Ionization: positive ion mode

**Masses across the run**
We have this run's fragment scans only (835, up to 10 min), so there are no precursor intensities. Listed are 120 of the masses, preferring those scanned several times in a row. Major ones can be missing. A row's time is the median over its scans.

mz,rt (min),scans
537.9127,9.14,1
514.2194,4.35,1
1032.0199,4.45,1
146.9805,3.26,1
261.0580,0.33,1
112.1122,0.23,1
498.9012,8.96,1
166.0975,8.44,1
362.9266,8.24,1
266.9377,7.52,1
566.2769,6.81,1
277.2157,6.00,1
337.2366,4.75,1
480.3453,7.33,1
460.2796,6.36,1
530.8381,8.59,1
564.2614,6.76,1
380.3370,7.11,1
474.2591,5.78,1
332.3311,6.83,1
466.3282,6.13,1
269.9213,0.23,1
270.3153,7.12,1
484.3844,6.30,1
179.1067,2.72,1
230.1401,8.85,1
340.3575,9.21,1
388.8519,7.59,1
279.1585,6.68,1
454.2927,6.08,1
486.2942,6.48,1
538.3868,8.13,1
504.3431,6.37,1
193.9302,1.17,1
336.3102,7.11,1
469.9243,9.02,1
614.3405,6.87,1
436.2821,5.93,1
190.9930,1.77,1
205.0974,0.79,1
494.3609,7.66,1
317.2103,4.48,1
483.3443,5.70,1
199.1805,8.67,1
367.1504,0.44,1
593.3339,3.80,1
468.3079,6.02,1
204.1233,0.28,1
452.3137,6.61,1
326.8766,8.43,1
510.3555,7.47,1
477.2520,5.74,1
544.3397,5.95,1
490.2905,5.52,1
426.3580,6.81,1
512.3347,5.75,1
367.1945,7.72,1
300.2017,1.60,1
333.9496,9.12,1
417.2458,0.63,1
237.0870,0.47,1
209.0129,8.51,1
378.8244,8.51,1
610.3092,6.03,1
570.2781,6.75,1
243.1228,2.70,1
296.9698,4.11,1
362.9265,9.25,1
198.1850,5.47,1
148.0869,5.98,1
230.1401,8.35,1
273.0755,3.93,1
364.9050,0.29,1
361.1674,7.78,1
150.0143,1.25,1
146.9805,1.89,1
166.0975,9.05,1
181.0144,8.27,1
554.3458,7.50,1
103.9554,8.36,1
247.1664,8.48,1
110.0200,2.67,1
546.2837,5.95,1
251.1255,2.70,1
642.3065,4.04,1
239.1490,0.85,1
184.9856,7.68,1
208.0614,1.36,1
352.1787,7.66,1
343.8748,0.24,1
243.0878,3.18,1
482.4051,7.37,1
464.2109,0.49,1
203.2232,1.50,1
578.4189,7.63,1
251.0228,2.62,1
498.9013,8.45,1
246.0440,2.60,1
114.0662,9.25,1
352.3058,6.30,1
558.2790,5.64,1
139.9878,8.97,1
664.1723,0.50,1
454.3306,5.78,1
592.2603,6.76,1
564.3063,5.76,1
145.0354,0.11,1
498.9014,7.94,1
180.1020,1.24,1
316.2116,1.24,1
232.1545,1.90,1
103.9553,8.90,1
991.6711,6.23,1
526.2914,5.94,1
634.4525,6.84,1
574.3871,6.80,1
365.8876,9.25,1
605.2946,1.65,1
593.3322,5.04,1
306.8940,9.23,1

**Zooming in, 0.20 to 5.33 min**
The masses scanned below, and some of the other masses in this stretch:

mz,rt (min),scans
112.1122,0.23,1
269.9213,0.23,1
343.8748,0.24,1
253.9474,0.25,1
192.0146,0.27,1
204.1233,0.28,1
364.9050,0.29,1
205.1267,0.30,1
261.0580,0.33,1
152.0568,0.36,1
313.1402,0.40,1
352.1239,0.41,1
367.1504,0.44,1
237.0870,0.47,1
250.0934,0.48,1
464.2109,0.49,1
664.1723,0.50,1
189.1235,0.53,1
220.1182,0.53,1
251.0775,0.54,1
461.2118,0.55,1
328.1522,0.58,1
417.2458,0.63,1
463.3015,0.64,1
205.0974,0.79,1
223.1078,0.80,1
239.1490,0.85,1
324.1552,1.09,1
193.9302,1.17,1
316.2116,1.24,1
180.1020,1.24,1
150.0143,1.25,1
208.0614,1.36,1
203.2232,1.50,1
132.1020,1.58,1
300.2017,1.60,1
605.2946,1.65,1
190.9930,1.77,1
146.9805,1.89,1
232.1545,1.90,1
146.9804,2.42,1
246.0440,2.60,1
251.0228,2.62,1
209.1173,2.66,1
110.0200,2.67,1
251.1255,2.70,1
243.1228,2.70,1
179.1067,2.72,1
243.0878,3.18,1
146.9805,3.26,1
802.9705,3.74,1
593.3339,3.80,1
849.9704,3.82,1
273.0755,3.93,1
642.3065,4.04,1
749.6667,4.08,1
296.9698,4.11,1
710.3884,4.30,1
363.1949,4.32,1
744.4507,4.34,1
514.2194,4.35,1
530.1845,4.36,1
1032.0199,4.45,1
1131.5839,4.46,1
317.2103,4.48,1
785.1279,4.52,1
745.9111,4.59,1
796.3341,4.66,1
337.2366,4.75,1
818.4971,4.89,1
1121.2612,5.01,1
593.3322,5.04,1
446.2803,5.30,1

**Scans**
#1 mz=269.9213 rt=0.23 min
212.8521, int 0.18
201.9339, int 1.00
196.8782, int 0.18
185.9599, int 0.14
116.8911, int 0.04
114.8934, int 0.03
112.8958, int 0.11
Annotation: Likely inorganic or metal-containing ion. (p = 0.80)

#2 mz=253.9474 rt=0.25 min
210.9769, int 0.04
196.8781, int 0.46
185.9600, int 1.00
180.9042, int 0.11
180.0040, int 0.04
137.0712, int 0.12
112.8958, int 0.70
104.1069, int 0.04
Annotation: Likely inorganic or metal-containing ion. (p = 0.80)

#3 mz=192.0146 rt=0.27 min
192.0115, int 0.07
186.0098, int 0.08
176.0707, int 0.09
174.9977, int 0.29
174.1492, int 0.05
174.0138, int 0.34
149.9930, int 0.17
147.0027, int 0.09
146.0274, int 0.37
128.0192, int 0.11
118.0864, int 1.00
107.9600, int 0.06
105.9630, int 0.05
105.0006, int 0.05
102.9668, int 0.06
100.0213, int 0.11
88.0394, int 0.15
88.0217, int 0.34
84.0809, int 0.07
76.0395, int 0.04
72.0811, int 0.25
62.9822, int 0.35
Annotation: Fragments with one fitting formula: 88.0394 C3H6NO2+.

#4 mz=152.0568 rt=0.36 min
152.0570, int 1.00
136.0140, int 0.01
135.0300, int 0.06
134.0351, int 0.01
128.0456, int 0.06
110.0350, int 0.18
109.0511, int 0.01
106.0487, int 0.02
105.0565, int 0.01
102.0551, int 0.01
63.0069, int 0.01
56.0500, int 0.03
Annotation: Ion formula C5H6N5O+; adduct and structure open. (p = 1.00). Class: Imidazopyrimidines.
Peak formulas, by exact mass: m/z 56.0500 C3H6N+ loss of C2N4O; m/z 109.0511 C4H5N4+ loss of HNCO; m/z 110.0350 C4H4N3O+ loss of CH2N2; m/z 135.0300 C5H3N4O+ loss of NH3; m/z 152.0570 precursor

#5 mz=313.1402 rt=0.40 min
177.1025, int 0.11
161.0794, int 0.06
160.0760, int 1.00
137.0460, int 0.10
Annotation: Fragments with one fitting formula: 137.0460 C5H5N4O+. Candidate ion formulas, none certain: C15H25N2OS2+, score 0.21.

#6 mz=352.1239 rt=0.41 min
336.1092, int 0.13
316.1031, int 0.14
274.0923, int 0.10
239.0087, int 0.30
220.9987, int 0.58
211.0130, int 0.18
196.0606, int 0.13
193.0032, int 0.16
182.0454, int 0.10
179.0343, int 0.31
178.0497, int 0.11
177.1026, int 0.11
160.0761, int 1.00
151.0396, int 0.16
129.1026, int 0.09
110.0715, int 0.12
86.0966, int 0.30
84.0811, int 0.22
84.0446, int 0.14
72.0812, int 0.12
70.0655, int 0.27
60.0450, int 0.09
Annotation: Ion C13H22NO10+, likely [M+H]+ of C13H21NO10; structure open. (p = 0.97).
Peak formulas, by exact mass: m/z 60.0450 C2H6NO+; m/z 70.0655 C4H8N+; m/z 72.0812 C4H10N+; m/z 84.0446 C4H6NO+; m/z 84.0811 C5H10N+; m/z 86.0966 C5H12N+; m/z 151.0396 C8H7O3+; m/z 160.0761 C10H10NO+; m/z 178.0497 C9H8NO3+; m/z 179.0343 C9H7O4+; m/z 182.0454 C8H8NO4+; m/z 274.0923 C11H16NO7+ loss of C2H6O3; m/z 316.1031 C13H18NO8+ loss of 2 H2O

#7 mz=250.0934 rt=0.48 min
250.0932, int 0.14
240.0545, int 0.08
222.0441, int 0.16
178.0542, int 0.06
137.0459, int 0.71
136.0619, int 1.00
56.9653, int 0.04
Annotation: Ion formula C10H12N5O3+; adduct and structure open. Another ion of the same compound would help confirm this. (p = 0.96).
Peak formulas, by exact mass: m/z 136.0619 C5H6N5+; m/z 137.0459 C5H5N4O+; m/z 250.0932 precursor

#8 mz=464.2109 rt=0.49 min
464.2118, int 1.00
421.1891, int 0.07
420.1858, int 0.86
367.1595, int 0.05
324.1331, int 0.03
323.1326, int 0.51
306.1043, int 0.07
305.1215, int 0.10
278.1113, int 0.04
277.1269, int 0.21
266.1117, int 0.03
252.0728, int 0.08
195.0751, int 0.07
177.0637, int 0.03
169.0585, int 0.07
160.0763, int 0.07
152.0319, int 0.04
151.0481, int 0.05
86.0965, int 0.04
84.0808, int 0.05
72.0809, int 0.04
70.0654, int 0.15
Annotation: Ion C19H31N5NaO7+, likely [M+Na]+ of C19H31N5O7; structure open. (p = 0.97). Class: Polypeptides.
Peak formulas, by exact mass: m/z 70.0654 C4H8N+; m/z 72.0809 C4H10N+; m/z 84.0808 C5H10N+; m/z 86.0965 C5H12N+; m/z 151.0481 C5H8N2NaO2+; m/z 152.0319 C5H7NNaO3+; m/z 160.0763 C10H10NO+; m/z 169.0585 C5H10N2NaO3+; m/z 252.0728 C9H10N5O4+; m/z 278.1113 C11H17N3NaO4+; m/z 305.1215 C12H18N4NaO4+; m/z 306.1043 C9H16N5O7+; m/z 323.1326 C12H20N4NaO5+; m/z 367.1595 C14H24N4NaO6+ loss of C5H7NO; m/z 420.1858 C17H27N5NaO6+ loss of C2H4O; m/z 464.2118 precursor

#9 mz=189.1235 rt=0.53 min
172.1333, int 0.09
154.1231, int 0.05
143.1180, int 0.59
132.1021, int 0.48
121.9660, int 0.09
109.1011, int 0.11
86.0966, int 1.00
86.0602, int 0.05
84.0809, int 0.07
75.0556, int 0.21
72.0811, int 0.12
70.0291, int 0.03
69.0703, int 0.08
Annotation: Ion C8H17N2O3+, likely [M+H]+ of C8H16N2O3; structure open. (p = 0.93). Class: Carboxylic acids and derivatives.
Peak formulas, by exact mass: m/z 69.0703 C5H9+; m/z 72.0811 C4H10N+; m/z 75.0556 C2H7N2O+; m/z 84.0809 C5H10N+; m/z 86.0602 C4H8NO+; m/z 86.0966 C5H12N+; m/z 132.1021 C6H14NO2+ loss of C2H3NO; m/z 143.1180 C7H15N2O+ loss of CH2O2
Possible structures for C8H16N2O3 [M+H]+ (probability): 15% Gly-Ile, CCC(C)C(NC(=O)CN)C(=O)O; 12% Gly-Leu, CC(C)CC(NC(=O)CN)C(=O)O; 73% something else

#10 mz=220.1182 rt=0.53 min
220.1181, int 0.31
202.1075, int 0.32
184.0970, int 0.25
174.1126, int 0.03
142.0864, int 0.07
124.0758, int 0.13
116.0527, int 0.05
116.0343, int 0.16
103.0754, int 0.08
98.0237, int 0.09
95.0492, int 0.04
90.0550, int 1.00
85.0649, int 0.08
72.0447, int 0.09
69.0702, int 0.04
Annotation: Neutral formula C9H17NO5 ([M+H]+); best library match pantothenic acid, SMILES CC(C)(CO)C(O)C(=O)NCCC(=O)O. Class: Organic oxygen compounds > Organooxygen compounds.
Peak formulas, by exact mass: m/z 69.0702 C5H9+; m/z 72.0447 C3H6NO+; m/z 85.0649 C5H9O+; m/z 90.0550 C3H8NO2+; m/z 95.0492 C6H7O+; m/z 98.0237 C4H4NO2+; m/z 103.0754 C5H11O2+ from *C(O)C(C)(C)CO; m/z 116.0343 C4H6NO3+ from *C(=O)NCCC(=O)O; m/z 124.0758 C7H10NO+; m/z 142.0864 C7H12NO2+ loss of C2H6O3; m/z 174.1126 C8H16NO3+ loss of CH2O2; m/z 184.0970 C9H14NO3+ loss of 2 H2O; m/z 202.1075 C9H16NO4+ loss of H2O; m/z 220.1181 precursor

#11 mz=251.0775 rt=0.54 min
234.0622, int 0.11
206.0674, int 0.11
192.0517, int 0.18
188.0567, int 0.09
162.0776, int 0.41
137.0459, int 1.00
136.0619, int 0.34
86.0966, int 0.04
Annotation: Ion formula C10H11N4O4+; adduct and structure open. Another ion of the same compound would help confirm this.

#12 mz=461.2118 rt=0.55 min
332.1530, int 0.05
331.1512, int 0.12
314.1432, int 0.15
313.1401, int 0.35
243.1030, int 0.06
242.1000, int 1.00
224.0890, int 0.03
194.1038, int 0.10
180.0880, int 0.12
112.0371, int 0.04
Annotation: Comes out with scan 10, and the two masses fit one molecule, C9H17NO5, as [M+H]+ there and [2M+Na]+ here. The ion is then C18H34N2NaO10+.
Peak formulas, by exact mass: m/z 112.0371 C3H7NNaO2+; m/z 242.1000 C9H17NNaO5+

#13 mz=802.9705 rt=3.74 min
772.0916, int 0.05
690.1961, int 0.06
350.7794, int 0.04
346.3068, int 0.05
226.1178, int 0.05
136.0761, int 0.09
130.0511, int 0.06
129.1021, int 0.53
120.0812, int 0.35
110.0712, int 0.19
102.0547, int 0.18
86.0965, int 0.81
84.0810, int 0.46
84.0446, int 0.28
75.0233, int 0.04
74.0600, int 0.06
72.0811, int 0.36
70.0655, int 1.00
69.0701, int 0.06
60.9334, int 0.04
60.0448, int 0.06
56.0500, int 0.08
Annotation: Fragments with one fitting formula: 136.0761 C8H10NO+, 120.0812 C8H10N+, 110.0712 C5H8N3+, 102.0547 C4H8NO2+, 86.0965 C5H12N+, 84.0810 C5H10N+, 84.0446 C4H6NO+, 74.0600 C3H8NO+, 72.0811 C4H10N+, 70.0655 C4H8N+, 69.0701 C5H9+, 60.0448 C2H6NO+, 56.0500 C3H6N+. Commonly read as 120.0812 (phenylalanine immonium), 110.0712 (histidine immonium), 86.0965 (leucine or isoleucine immonium), though other structures fit.

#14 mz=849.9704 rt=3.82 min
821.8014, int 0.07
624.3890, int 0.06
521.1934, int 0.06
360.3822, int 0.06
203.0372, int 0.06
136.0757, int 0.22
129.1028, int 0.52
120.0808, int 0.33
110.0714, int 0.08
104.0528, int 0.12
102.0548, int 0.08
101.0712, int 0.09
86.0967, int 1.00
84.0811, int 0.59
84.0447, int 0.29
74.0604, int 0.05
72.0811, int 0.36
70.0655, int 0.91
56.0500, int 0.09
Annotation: Fragments with one fitting formula: 136.0757 C8H10NO+, 129.1028 C6H13N2O+, 120.0808 C8H10N+, 110.0714 C5H8N3+, 102.0548 C4H8NO2+, 101.0712 C4H9N2O+, 86.0967 C5H12N+, 84.0811 C5H10N+, 84.0447 C4H6NO+, 74.0604 C3H8NO+, 72.0811 C4H10N+, 70.0655 C4H8N+, 56.0500 C3H6N+. Commonly read as 136.0757 (tyrosine immonium), 120.0808 (phenylalanine immonium), 86.0967 (leucine or isoleucine immonium), though other structures fit.

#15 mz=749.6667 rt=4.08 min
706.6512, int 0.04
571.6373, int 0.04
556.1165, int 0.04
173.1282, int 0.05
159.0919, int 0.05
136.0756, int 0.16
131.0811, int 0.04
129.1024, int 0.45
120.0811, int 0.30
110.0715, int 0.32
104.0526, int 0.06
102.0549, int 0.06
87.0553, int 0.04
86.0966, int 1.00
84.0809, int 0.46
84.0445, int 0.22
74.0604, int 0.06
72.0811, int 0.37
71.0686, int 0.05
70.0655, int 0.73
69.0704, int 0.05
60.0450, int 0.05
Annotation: Fragments with one fitting formula: 136.0756 C8H10NO+, 129.1024 C6H13N2O+, 120.0811 C8H10N+, 110.0715 C5H8N3+, 102.0549 C4H8NO2+, 86.0966 C5H12N+, 84.0809 C5H10N+, 84.0445 C4H6NO+, 74.0604 C3H8NO+, 72.0811 C4H10N+, 70.0655 C4H8N+, 69.0704 C5H9+, 60.0450 C2H6NO+. Commonly read as 136.0756 (tyrosine immonium), 120.0811 (phenylalanine immonium), 110.0715 (histidine immonium), though other structures fit.

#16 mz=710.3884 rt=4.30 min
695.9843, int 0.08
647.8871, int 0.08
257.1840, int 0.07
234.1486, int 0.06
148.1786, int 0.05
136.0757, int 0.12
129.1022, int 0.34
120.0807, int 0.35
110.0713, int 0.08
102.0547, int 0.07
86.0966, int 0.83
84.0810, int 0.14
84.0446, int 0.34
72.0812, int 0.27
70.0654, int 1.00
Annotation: Fragments with one fitting formula: 136.0757 C8H10NO+, 129.1022 C6H13N2O+, 120.0807 C8H10N+, 110.0713 C5H8N3+, 102.0547 C4H8NO2+, 86.0966 C5H12N+, 84.0810 C5H10N+, 84.0446 C4H6NO+, 72.0812 C4H10N+, 70.0654 C4H8N+. Commonly read as 120.0807 (phenylalanine immonium), 86.0966 (leucine or isoleucine immonium), 84.0446 (glutamate or glutamine fragment), though other structures fit.

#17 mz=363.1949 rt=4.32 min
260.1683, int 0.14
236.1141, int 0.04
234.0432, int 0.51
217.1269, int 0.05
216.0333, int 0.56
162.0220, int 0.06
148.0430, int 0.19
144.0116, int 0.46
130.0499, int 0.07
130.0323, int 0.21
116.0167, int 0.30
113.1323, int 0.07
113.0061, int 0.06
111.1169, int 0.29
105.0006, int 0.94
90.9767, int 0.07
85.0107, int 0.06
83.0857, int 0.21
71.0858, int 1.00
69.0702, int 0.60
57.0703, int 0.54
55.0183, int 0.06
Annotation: Fragments with one fitting formula: 130.0499 C5H8NO3+, 113.1323 C8H17+, 111.1169 C8H15+, 83.0857 C6H11+, 71.0858 C5H11+, 69.0702 C5H9+, 57.0703 C4H9+, 55.0183 C3H3O+. Candidate ion formulas, none certain: C16H31N2O5S+, score 0.48.

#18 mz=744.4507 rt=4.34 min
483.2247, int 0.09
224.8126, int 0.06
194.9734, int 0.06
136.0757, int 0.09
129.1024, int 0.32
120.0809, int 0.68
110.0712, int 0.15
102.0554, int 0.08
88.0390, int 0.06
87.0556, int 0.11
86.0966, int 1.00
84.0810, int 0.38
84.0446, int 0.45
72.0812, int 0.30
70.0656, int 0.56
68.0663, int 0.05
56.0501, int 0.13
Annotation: Fragments with one fitting formula: 136.0757 C8H10NO+, 129.1024 C6H13N2O+, 120.0809 C8H10N+, 110.0712 C5H8N3+, 102.0554 C4H8NO2+, 88.0390 C3H6NO2+, 87.0556 C3H7N2O+, 86.0966 C5H12N+, 84.0810 C5H10N+, 84.0446 C4H6NO+, 72.0812 C4H10N+, 70.0656 C4H8N+, 56.0501 C3H6N+. Commonly read as 120.0809 (phenylalanine immonium), 86.0966 (leucine or isoleucine immonium), 84.0810 (lysine or pipecolate immonium), though other structures fit.

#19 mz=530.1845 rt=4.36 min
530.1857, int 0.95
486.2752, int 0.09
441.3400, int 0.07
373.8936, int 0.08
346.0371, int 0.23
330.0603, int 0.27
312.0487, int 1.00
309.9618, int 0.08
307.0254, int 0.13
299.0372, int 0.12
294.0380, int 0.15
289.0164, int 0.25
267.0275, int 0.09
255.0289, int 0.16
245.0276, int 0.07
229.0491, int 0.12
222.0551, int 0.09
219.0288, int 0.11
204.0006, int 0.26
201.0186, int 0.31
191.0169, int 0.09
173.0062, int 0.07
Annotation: Ion formula probably C21H33NNaO13+. Another ion of the same compound would help confirm this.

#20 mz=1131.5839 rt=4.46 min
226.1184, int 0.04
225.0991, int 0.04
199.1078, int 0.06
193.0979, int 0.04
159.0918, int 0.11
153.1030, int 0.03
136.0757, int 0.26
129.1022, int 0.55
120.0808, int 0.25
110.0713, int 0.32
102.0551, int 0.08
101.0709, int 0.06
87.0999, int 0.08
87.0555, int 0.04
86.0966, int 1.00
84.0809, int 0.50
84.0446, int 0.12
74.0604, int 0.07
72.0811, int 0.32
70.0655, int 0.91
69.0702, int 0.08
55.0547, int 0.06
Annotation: Fragments with one fitting formula: 159.0918 C10H11N2+, 136.0757 C8H10NO+, 129.1022 C6H13N2O+, 120.0808 C8H10N+, 110.0713 C5H8N3+, 102.0551 C4H8NO2+, 101.0709 C4H9N2O+, 86.0966 C5H12N+, 84.0809 C5H10N+, 84.0446 C4H6NO+, 74.0604 C3H8NO+, 72.0811 C4H10N+, 70.0655 C4H8N+, 69.0702 C5H9+, 55.0547 C4H7+. Commonly read as 136.0757 (tyrosine immonium), 120.0808 (phenylalanine immonium), 110.0713 (histidine immonium), though other structures fit.

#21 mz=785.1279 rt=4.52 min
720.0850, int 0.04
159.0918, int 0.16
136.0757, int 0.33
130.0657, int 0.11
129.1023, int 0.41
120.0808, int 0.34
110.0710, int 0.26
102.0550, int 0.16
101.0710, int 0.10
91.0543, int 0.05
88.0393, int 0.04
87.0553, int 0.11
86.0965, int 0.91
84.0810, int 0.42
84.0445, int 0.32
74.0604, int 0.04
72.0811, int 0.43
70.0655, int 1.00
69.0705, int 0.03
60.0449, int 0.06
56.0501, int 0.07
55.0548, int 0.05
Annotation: Fragments with one fitting formula: 159.0918 C10H11N2+, 136.0757 C8H10NO+, 130.0657 C9H8N+, 129.1023 C6H13N2O+, 120.0808 C8H10N+, 110.0710 C5H8N3+, 102.0550 C4H8NO2+, 101.0710 C4H9N2O+, 87.0553 C3H7N2O+, 86.0965 C5H12N+, 84.0810 C5H10N+, 84.0445 C4H6NO+, 72.0811 C4H10N+, 70.0655 C4H8N+, 60.0449 C2H6NO+, 56.0501 C3H6N+, 55.0548 C4H7+. Commonly read as 159.0918 (tryptophan immonium), 136.0757 (tyrosine immonium), 120.0808 (phenylalanine immonium), though other structures fit.

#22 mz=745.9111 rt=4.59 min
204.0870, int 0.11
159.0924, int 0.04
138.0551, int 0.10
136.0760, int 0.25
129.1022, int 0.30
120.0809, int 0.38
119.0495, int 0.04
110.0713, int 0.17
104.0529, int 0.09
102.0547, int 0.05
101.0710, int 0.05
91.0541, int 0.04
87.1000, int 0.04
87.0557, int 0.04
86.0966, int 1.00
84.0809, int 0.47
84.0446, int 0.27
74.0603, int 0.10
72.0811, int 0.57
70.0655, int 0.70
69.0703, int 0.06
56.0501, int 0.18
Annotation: Fragments with one fitting formula: 138.0551 C7H8NO2+, 136.0760 C8H10NO+, 129.1022 C6H13N2O+, 120.0809 C8H10N+, 110.0713 C5H8N3+, 86.0966 C5H12N+, 84.0809 C5H10N+, 84.0446 C4H6NO+, 74.0603 C3H8NO+, 72.0811 C4H10N+, 70.0655 C4H8N+, 69.0703 C5H9+, 56.0501 C3H6N+. Commonly read as 136.0760 (tyrosine immonium), 120.0809 (phenylalanine immonium), 110.0713 (histidine immonium), though other structures fit.

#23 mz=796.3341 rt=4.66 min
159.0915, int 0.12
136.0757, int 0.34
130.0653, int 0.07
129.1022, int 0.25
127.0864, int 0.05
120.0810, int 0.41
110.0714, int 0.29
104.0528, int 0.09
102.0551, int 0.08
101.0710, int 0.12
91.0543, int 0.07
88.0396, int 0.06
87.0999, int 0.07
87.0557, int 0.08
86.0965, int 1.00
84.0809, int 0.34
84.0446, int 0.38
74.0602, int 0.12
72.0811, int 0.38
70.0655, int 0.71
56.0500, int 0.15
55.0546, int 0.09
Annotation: Fragments with one fitting formula: 159.0915 C10H11N2+, 136.0757 C8H10NO+, 130.0653 C9H8N+, 129.1022 C6H13N2O+, 120.0810 C8H10N+, 110.0714 C5H8N3+, 102.0551 C4H8NO2+, 101.0710 C4H9N2O+, 91.0543 C7H7+, 88.0396 C3H6NO2+, 87.0557 C3H7N2O+, 86.0965 C5H12N+, 84.0809 C5H10N+, 84.0446 C4H6NO+, 74.0602 C3H8NO+, 72.0811 C4H10N+, 70.0655 C4H8N+, 56.0500 C3H6N+, 55.0546 C4H7+. Commonly read as 136.0757 (tyrosine immonium), 120.0810 (phenylalanine immonium), 110.0714 (histidine immonium), though other structures fit.

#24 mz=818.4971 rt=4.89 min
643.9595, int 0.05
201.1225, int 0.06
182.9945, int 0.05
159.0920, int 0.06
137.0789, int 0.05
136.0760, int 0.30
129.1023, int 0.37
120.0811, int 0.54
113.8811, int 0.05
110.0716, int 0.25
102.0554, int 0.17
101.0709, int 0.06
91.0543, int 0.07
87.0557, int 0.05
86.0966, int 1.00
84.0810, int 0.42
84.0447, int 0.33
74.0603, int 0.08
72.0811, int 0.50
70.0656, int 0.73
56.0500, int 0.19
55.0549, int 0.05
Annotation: Fragments with one fitting formula: 159.0920 C10H11N2+, 136.0760 C8H10NO+, 129.1023 C6H13N2O+, 120.0811 C8H10N+, 102.0554 C4H8NO2+, 101.0709 C4H9N2O+, 91.0543 C7H7+, 86.0966 C5H12N+, 84.0810 C5H10N+, 84.0447 C4H6NO+, 74.0603 C3H8NO+, 72.0811 C4H10N+, 70.0656 C4H8N+, 56.0500 C3H6N+, 55.0549 C4H7+. Commonly read as 136.0760 (tyrosine immonium), 120.0811 (phenylalanine immonium), 86.0966 (leucine or isoleucine immonium), though other structures fit.

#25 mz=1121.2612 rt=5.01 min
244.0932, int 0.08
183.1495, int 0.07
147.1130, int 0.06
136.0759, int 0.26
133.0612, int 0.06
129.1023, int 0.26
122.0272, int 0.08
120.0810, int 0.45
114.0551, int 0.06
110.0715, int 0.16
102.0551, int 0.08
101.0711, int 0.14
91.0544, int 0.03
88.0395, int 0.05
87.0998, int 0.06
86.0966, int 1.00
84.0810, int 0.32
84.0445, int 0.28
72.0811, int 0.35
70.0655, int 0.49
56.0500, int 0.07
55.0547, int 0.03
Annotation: Fragments with one fitting formula: 147.1130 C6H15N2O2+, 136.0759 C8H10NO+, 129.1023 C6H13N2O+, 120.0810 C8H10N+, 114.0551 C5H8NO2+, 110.0715 C5H8N3+, 102.0551 C4H8NO2+, 101.0711 C4H9N2O+, 88.0395 C3H6NO2+, 86.0966 C5H12N+, 84.0810 C5H10N+, 84.0445 C4H6NO+, 72.0811 C4H10N+, 70.0655 C4H8N+, 56.0500 C3H6N+. Commonly read as 136.0759 (tyrosine immonium), 120.0810 (phenylalanine immonium), 110.0715 (histidine immonium), though other structures fit.

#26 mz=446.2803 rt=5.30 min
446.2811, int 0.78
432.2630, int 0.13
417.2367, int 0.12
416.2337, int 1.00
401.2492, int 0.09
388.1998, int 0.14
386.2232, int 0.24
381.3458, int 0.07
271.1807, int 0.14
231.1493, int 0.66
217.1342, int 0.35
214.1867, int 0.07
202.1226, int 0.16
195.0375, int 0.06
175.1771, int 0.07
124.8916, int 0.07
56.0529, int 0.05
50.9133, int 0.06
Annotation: Ion formula probably C28H36N3O2+. (p = 0.59).
Peak formulas, by exact mass: m/z 202.1226 C13H16NO+; m/z 217.1342 C13H17N2O+; m/z 231.1493 C14H19N2O+; m/z 271.1807 C17H23N2O+; m/z 386.2232 C25H28N3O+ loss of C3H8O; m/z 416.2337 C26H30N3O2+ loss of C2H6; m/z 432.2630 C27H34N3O2+ loss of CH2; m/z 446.2811 precursor

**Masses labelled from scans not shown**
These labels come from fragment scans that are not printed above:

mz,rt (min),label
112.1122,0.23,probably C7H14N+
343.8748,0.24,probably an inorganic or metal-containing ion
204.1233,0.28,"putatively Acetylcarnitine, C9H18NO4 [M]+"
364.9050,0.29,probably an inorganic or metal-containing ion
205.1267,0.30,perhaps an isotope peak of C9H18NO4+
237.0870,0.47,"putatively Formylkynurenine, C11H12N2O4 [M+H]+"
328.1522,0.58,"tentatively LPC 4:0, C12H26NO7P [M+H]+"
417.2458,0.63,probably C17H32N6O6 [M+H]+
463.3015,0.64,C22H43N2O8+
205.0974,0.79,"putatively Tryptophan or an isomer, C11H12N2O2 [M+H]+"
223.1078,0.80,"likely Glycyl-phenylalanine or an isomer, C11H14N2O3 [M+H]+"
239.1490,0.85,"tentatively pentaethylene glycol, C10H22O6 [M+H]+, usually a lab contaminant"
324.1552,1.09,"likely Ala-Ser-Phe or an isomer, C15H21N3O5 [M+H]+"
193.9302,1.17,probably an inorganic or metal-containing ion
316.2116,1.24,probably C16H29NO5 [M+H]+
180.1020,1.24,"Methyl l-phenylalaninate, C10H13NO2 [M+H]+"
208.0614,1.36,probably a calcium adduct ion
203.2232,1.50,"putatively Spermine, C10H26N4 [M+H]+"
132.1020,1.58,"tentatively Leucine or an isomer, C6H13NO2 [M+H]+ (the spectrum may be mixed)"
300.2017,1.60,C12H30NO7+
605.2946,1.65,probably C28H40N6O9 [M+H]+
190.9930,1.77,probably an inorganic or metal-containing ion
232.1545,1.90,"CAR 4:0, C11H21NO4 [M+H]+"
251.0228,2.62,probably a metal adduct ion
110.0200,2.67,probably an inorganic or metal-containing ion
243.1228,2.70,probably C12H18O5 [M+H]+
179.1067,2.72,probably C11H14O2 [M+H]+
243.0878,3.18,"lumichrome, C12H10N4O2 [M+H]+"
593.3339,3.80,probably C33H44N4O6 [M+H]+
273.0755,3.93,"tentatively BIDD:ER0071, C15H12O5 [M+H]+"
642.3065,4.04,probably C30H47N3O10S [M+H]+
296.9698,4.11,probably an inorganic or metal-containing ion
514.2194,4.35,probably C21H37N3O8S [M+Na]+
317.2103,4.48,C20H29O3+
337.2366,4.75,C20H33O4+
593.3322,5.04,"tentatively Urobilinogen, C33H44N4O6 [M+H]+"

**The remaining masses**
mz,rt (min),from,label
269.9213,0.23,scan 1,probably an inorganic or metal-containing ion
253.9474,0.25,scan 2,probably an inorganic or metal-containing ion
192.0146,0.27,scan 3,unassigned
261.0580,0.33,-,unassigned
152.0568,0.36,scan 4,C5H6N5O+
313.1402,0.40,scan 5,unassigned
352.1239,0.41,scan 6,probably C13H21NO10 [M+H]+
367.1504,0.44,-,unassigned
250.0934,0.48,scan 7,probably C10H12N5O3+
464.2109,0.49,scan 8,probably C19H31N5O7 [M+Na]+
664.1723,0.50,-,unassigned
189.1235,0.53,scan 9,probably C8H16N2O3 [M+H]+
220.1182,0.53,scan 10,"putatively pantothenic acid, C9H17NO5 [M+H]+"
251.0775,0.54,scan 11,probably C10H11N4O4+
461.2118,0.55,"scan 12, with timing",probably [2M+Na]+ of the molecule that gives 220.1182 (putatively pantothenic acid)
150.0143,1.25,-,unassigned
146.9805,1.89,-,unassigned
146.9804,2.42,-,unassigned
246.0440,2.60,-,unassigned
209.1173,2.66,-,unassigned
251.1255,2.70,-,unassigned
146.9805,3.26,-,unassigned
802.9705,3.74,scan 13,unassigned
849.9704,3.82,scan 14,unassigned
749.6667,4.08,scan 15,unassigned
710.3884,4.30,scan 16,unassigned
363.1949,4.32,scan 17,unassigned
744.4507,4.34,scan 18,unassigned
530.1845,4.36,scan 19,tentatively C21H33NNaO13+
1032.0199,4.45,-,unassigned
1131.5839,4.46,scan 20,unassigned
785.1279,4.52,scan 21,unassigned
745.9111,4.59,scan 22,unassigned
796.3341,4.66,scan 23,unassigned
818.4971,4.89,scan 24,unassigned
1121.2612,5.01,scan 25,unassigned
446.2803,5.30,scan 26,tentatively C28H36N3O2+

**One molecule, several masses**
- At 0.53 min, 2 masses probably come from one molecule, putatively pantothenic acid (C9H17NO5): 220.1182 [M+H]+ and 461.2118 [2M+Na]+.